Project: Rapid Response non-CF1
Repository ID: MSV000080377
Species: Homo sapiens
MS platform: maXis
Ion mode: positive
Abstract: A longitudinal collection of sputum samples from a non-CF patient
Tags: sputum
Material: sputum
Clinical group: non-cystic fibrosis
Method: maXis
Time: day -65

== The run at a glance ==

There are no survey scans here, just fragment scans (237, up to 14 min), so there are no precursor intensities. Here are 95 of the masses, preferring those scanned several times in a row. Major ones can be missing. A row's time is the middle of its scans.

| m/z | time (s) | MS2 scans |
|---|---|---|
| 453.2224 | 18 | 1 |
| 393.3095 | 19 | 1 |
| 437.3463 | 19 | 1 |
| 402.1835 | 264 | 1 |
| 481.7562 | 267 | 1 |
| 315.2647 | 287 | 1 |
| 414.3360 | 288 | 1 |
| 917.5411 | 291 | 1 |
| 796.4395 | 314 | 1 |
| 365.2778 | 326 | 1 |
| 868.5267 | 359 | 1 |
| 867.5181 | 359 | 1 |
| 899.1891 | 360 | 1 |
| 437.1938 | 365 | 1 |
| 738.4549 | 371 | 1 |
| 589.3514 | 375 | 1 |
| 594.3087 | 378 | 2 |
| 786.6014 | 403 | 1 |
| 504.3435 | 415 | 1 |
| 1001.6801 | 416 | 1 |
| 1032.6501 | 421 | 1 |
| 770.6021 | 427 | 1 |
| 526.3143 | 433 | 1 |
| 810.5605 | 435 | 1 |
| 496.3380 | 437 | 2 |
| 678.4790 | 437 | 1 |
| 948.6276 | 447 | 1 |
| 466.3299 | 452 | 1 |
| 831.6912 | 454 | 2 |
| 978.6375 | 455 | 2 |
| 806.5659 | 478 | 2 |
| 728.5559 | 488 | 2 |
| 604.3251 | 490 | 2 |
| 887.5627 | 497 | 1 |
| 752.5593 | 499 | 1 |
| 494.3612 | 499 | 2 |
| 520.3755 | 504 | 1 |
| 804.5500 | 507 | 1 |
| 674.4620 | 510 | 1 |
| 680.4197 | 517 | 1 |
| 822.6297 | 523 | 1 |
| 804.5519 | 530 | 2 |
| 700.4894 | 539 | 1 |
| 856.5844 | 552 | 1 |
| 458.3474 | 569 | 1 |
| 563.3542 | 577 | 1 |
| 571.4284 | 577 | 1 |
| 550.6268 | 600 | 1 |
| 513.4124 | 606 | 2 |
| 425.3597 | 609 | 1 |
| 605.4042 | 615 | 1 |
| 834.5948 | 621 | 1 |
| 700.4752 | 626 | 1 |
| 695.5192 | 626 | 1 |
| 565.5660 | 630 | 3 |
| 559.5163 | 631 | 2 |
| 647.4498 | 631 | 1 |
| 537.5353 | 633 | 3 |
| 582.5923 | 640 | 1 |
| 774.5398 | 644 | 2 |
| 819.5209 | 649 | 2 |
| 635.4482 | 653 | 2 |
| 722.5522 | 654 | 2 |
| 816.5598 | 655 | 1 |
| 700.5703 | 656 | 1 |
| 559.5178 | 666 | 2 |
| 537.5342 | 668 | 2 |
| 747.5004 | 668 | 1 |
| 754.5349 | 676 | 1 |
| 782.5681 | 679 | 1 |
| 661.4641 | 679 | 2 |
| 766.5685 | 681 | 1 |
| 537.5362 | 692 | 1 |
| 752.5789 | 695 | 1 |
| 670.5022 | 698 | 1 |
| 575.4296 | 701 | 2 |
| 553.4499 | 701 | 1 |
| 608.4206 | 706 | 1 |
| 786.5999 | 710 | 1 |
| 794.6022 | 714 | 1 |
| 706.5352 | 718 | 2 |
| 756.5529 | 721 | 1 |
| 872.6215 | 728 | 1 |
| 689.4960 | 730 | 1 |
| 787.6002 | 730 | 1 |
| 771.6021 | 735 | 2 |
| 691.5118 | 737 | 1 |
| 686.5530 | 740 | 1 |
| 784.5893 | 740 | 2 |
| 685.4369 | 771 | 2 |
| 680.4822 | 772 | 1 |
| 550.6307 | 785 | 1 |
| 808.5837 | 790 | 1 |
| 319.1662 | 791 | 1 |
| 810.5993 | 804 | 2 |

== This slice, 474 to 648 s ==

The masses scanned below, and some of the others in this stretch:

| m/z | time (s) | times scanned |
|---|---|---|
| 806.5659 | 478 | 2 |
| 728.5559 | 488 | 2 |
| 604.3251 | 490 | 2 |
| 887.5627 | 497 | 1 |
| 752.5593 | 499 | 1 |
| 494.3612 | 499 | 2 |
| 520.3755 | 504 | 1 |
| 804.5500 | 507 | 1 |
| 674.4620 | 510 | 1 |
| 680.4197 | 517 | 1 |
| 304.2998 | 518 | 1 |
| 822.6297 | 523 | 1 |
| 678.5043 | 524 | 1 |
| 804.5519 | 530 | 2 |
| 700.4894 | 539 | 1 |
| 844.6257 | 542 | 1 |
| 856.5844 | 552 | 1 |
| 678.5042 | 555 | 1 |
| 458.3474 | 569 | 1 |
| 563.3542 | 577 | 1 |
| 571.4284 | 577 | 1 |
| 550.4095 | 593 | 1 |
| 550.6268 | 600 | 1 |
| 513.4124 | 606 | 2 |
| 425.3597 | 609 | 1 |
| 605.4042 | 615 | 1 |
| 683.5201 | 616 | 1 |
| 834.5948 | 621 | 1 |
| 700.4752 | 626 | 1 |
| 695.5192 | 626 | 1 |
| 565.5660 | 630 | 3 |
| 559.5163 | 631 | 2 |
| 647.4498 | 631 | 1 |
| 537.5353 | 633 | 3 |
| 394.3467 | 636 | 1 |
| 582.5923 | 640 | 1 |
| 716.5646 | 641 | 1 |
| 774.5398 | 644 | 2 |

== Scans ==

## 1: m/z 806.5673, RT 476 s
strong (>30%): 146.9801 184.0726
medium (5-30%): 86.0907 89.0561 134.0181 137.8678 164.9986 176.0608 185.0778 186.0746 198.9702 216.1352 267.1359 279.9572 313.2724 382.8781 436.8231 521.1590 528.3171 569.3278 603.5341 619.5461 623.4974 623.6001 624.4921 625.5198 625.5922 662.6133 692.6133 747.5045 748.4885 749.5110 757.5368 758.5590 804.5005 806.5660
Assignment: Probably PC 38:6, C46H80NO8P, as [M+H]+. (p = 0.75).
Peak assignments: 806.5660 C46H81NO8P+ (precursor); 749.5110 C43H74O8P+ loss of C3H7N; 748.4885 C42H71NO8P+ loss of C4H10; 625.5922 C43H77O2+; 625.5198 C41H69O4+; 603.5341 C39H71O4+; 528.3171 C28H49O7P+•; 313.2724 C19H37O3+; 267.1359 C11H24O5P+

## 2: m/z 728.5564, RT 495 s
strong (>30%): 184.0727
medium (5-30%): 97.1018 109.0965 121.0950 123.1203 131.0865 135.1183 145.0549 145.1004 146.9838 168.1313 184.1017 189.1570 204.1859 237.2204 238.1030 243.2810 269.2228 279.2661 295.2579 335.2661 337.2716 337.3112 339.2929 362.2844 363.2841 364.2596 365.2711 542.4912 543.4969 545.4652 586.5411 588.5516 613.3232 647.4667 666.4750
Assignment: Ion formula probably C41H79NO7P+. (p = 0.65).
Peak assignments: 542.4912 C36H64NO2+; 364.2596 C18H39NO4P+; 362.2844 C26H36N+; 339.2929 C24H37N+•; 337.3112 C22H41O2+; 337.2716 C21H37O3+; 237.2204 C16H29O+; 204.1859 C15H24+•; 146.9838 C4H4O4P+; 145.1004 C11H13+; 97.1018 C7H13+

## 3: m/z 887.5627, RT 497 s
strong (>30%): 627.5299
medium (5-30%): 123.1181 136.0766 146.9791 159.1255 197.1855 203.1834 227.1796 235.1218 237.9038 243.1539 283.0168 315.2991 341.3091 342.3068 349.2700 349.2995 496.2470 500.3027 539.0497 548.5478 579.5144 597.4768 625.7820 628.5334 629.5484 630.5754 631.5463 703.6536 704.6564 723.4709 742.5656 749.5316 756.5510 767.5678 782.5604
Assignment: Ion formula probably C47H84O13P+.

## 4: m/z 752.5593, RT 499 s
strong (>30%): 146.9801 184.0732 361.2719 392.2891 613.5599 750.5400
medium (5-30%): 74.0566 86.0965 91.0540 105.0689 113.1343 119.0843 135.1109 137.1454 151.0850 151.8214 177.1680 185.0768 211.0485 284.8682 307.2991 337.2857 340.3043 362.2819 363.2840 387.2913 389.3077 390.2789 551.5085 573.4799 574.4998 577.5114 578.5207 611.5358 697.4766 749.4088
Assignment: The ion is C43H79NO7P+. (p = 0.91).
Peak assignments: 611.5358 C41H71O3+; 551.5085 C38H65NO+•; 390.2789 C27H36NO+; 389.3077 C28H39N+•; 361.2719 C23H37O3+; 337.2857 C18H42O3P+; 307.2991 C21H39O+; 105.0689 C8H9+; 91.0540 C7H7+; 86.0965 C5H12N+

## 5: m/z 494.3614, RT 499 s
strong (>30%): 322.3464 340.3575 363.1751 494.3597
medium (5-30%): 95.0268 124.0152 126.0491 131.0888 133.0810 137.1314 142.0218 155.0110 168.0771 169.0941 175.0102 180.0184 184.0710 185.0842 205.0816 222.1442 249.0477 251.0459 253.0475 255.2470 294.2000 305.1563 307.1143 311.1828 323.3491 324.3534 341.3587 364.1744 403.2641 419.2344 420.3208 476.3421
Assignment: Ion formula probably C25H53NO6P+.

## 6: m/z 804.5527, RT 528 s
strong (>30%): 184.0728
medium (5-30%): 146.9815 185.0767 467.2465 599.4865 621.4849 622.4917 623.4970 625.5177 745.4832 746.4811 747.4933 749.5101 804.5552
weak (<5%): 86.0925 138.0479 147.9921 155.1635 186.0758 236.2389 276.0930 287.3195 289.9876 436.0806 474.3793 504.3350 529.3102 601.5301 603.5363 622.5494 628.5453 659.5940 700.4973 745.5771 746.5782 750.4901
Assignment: C46H79NO8P+; most likely C46H78NO8P as [M+H]+. No structure assigned. (p = 0.88). Likely class: Glycerophospholipids.
Peak assignments: 804.5552 C46H79NO8P+ (precursor); 749.5101 C43H74O8P+ loss of C3H5N; 747.4933 C43H72O8P+ loss of C3H7N; 745.4832 C43H70O8P+ loss of C3H9N; 529.3102 C31H46O5P+

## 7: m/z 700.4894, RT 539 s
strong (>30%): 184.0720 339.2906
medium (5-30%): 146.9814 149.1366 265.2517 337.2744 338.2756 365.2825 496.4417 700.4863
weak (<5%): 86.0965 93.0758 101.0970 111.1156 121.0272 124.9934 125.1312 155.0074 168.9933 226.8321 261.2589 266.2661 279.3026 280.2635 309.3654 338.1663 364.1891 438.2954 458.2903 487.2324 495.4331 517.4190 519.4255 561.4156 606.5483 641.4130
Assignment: Probably PC 30:3, C38H70NO8P, as [M+H]+. (p = 0.90).
Peak assignments: 700.4863 C38H71NO8P+ (precursor); 339.2906 C21H39O3+; 337.2744 C21H37O3+; 279.3026 C20H39+; 265.2517 C18H33O+

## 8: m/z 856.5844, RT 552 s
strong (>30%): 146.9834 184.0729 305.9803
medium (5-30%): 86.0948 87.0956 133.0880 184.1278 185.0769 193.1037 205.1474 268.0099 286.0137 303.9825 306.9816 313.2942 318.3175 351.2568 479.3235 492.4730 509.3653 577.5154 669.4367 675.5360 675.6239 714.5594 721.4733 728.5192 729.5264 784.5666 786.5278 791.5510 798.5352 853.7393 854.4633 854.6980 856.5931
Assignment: C50H83NO8P+; most likely C50H84NO9P as [M+H-H2O]+. No structure assigned. (p = 0.75).
Peak assignments: 856.5931 C50H83NO8P+ (precursor); 714.5594 C44H77NO4P+; 675.5360 C45H71O4+; 577.5154 C37H69O4+; 351.2568 C24H33NO+•; 146.9834 C4H4O4P+

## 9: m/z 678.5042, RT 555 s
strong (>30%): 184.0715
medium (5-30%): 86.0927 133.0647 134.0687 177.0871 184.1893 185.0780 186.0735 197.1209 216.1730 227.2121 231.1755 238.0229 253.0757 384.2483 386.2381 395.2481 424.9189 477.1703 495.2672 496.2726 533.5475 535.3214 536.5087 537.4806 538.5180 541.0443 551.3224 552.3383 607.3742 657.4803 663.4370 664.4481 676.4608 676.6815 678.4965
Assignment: Ion formula probably C36H73NO8P+.

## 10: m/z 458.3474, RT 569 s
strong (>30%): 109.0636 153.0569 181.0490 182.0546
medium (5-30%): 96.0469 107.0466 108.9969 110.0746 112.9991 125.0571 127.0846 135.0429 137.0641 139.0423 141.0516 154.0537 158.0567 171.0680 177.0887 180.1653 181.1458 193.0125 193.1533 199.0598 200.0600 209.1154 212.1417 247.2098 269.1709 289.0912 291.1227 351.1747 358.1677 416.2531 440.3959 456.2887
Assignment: Ion formula probably C25H48NO6+. (p = 0.60).
Peak assignments: 199.0598 C9H11O5+; 181.0490 C9H9O4+; 171.0680 C11H9NO+•; 153.0569 C11H7N+•; 135.0429 C8H7O2+

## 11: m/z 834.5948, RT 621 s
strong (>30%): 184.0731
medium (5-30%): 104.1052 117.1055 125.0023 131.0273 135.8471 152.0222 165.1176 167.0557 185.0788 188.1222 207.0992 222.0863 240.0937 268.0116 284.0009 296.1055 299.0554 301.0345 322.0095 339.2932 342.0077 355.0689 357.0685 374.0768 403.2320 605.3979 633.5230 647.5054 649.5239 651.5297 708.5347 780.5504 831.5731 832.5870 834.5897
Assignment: Ion formula probably C48H85NO8P+. (p = 0.58).
Peak assignments: 780.5504 C44H79NO8P+ loss of C4H6; 708.5347 C41H75NO6P+; 651.5297 C36H76O7P+; 605.3979 C35H58O6P+; 268.0116 C11H9O6P+•

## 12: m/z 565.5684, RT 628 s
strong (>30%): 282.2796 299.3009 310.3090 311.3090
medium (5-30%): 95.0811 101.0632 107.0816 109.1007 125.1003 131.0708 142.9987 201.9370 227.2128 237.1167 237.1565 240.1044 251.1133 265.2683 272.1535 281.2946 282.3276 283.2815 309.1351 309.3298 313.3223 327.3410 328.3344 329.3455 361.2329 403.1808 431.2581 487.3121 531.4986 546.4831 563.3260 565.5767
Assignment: Ion formula probably C36H73N2O2+.

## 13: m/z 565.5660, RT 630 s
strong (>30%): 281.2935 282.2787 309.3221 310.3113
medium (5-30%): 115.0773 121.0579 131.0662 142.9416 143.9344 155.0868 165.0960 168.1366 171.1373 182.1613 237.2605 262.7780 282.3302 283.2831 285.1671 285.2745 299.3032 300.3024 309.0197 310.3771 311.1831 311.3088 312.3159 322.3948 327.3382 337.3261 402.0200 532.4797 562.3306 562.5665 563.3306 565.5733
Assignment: Tentatively N-[2-(hexadecanoylamino)ethyl]octadecanamide, CCCCCCCCCCCCCCCCCC(=O)NCCNC(=O)CCCCCCCCCCCCCCC or a related isomer (C36H72N2O2, [M+H]+). (p = 0.69).
Peak assignments: 327.3382 C20H43N2O+; 310.3113 C20H40NO+; 282.2787 C18H36NO+; 281.2935 C18H37N2+; 171.1373 C10H19O2+

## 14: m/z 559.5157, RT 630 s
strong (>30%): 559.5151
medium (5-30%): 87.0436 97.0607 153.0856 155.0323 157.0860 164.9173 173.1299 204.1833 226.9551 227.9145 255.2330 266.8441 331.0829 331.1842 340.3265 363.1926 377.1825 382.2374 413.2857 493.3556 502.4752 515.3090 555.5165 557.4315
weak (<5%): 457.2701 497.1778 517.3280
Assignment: Ion formula probably C34H68N2NaO2+. This ion alone may not settle the call.

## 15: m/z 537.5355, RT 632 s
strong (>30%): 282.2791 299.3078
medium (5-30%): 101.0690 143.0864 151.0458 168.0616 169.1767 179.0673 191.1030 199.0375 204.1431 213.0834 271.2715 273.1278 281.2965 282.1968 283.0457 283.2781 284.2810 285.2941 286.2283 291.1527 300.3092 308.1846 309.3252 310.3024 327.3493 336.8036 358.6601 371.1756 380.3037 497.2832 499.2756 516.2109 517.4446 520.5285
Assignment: C34H69N2O2+; most likely C34H68N2O2 as [M+H]+. No structure assigned.

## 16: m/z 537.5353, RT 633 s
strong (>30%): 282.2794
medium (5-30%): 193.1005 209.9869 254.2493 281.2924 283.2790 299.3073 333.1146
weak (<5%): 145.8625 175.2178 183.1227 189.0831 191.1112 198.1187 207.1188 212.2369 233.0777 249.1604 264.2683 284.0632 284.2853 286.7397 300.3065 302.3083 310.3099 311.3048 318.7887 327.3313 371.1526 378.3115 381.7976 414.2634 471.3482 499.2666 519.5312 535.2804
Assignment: Ion formula probably C34H69N2O2+. (p = 0.83).
Ranked candidates for C34H68N2O2 [M+H]+: N-[2-(hexadecanoylamino)ethyl]hexadecanamide, CCCCCCCCCCCCCCCC(=O)NCCNC(=O)CCCCCCCCCCCCCCC, p=0.38; 2-hexyl-N-[2-(2-hexyldecanoylamino)ethyl]decanamide, CCCCCCCCC(CCCCCC)C(=O)NCCNC(=O)C(CCCCCC)CCCCCCCC, p=0.04; something else, p=0.58
Peak assignments: 310.3099 C20H40NO+; 282.2794 C18H36NO+

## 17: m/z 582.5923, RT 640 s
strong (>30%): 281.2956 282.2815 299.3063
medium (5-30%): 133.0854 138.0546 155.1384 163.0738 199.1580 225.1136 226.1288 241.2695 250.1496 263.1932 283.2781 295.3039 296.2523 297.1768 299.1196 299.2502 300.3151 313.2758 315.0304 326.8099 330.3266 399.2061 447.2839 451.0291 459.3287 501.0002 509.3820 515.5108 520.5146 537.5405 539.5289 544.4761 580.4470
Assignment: Ion formula probably C36H76N3O2+. This ion alone may not settle the call.

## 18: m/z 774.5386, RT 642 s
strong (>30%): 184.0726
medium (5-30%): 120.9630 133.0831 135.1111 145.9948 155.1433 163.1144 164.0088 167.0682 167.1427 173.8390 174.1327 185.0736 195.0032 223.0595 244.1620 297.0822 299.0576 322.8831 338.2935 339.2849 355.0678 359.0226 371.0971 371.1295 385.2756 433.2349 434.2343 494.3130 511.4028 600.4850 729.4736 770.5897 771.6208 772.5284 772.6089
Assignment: Ion formula probably C45H77NO7P+.
Peak assignments: 433.2349 C21H38O7P+; 167.1427 C11H19O+; 155.1433 C10H19O+

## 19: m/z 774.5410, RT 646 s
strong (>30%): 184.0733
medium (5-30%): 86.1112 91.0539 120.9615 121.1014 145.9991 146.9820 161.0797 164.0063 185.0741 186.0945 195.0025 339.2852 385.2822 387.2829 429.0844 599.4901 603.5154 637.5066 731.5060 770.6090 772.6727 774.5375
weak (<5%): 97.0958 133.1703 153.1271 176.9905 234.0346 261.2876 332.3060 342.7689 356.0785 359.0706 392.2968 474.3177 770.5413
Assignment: Ion formula probably C45H77NO7P+.
Peak assignments: 774.5375 C45H77NO7P+ (precursor); 161.0797 C7H13O4+; 153.1271 C10H17O+; 145.9991 C4H5NO3P+; 121.1014 C9H13+; 91.0539 C7H7+

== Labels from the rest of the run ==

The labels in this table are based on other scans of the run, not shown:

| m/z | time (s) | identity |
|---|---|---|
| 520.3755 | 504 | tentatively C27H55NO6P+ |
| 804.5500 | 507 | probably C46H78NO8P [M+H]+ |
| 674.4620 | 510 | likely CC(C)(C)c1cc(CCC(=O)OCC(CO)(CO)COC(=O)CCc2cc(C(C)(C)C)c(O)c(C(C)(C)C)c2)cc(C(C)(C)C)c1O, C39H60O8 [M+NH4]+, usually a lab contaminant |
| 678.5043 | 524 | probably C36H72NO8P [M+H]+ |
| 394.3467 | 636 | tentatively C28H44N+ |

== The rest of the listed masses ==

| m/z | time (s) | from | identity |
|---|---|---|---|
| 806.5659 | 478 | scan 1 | likely PC 38:6, C46H80NO8P [M+H]+ |
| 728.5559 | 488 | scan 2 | tentatively C41H79NO7P+ |
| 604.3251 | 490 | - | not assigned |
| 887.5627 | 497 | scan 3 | tentatively C47H84O13P+ |
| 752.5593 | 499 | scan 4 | C43H79NO7P+ |
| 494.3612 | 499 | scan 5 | tentatively C25H53NO6P+ |
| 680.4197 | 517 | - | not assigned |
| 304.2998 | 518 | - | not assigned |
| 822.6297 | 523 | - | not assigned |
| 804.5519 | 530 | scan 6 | probably C46H78NO8P [M+H]+ |
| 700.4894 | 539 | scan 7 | likely PC 30:3, C38H70NO8P [M+H]+ |
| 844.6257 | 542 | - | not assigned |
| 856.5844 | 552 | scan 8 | probably C50H84NO9P [M+H-H2O]+ |
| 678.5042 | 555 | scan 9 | tentatively C36H73NO8P+ |
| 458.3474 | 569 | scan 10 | tentatively C25H48NO6+ |
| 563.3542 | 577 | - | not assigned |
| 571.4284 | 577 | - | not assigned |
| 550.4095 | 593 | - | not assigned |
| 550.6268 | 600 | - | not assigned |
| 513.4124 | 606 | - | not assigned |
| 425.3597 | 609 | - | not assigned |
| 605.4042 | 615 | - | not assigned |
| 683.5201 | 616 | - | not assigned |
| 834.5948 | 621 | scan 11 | tentatively C48H85NO8P+ |
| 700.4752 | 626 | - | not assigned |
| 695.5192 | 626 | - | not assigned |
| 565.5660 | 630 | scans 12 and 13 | tentatively N-[2-(hexadecanoylamino)ethyl]octadecanamide or an isomer, C36H72N2O2 [M+H]+, usually a lab contaminant |
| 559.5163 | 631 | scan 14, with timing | probably [M+Na]+ of the molecule that gives 537.5353 (C34H68N2O2) |
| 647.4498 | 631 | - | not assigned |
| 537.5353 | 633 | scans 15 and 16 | probably C34H68N2O2 [M+H]+ |
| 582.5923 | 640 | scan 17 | tentatively C36H76N3O2+ |
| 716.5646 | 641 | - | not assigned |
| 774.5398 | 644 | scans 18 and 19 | tentatively C45H77NO7P+ |

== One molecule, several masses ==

- At 633 s, 2 masses probably come from one molecule, C34H68N2O2: 537.5353 [M+H]+ and 559.5163 [M+Na]+.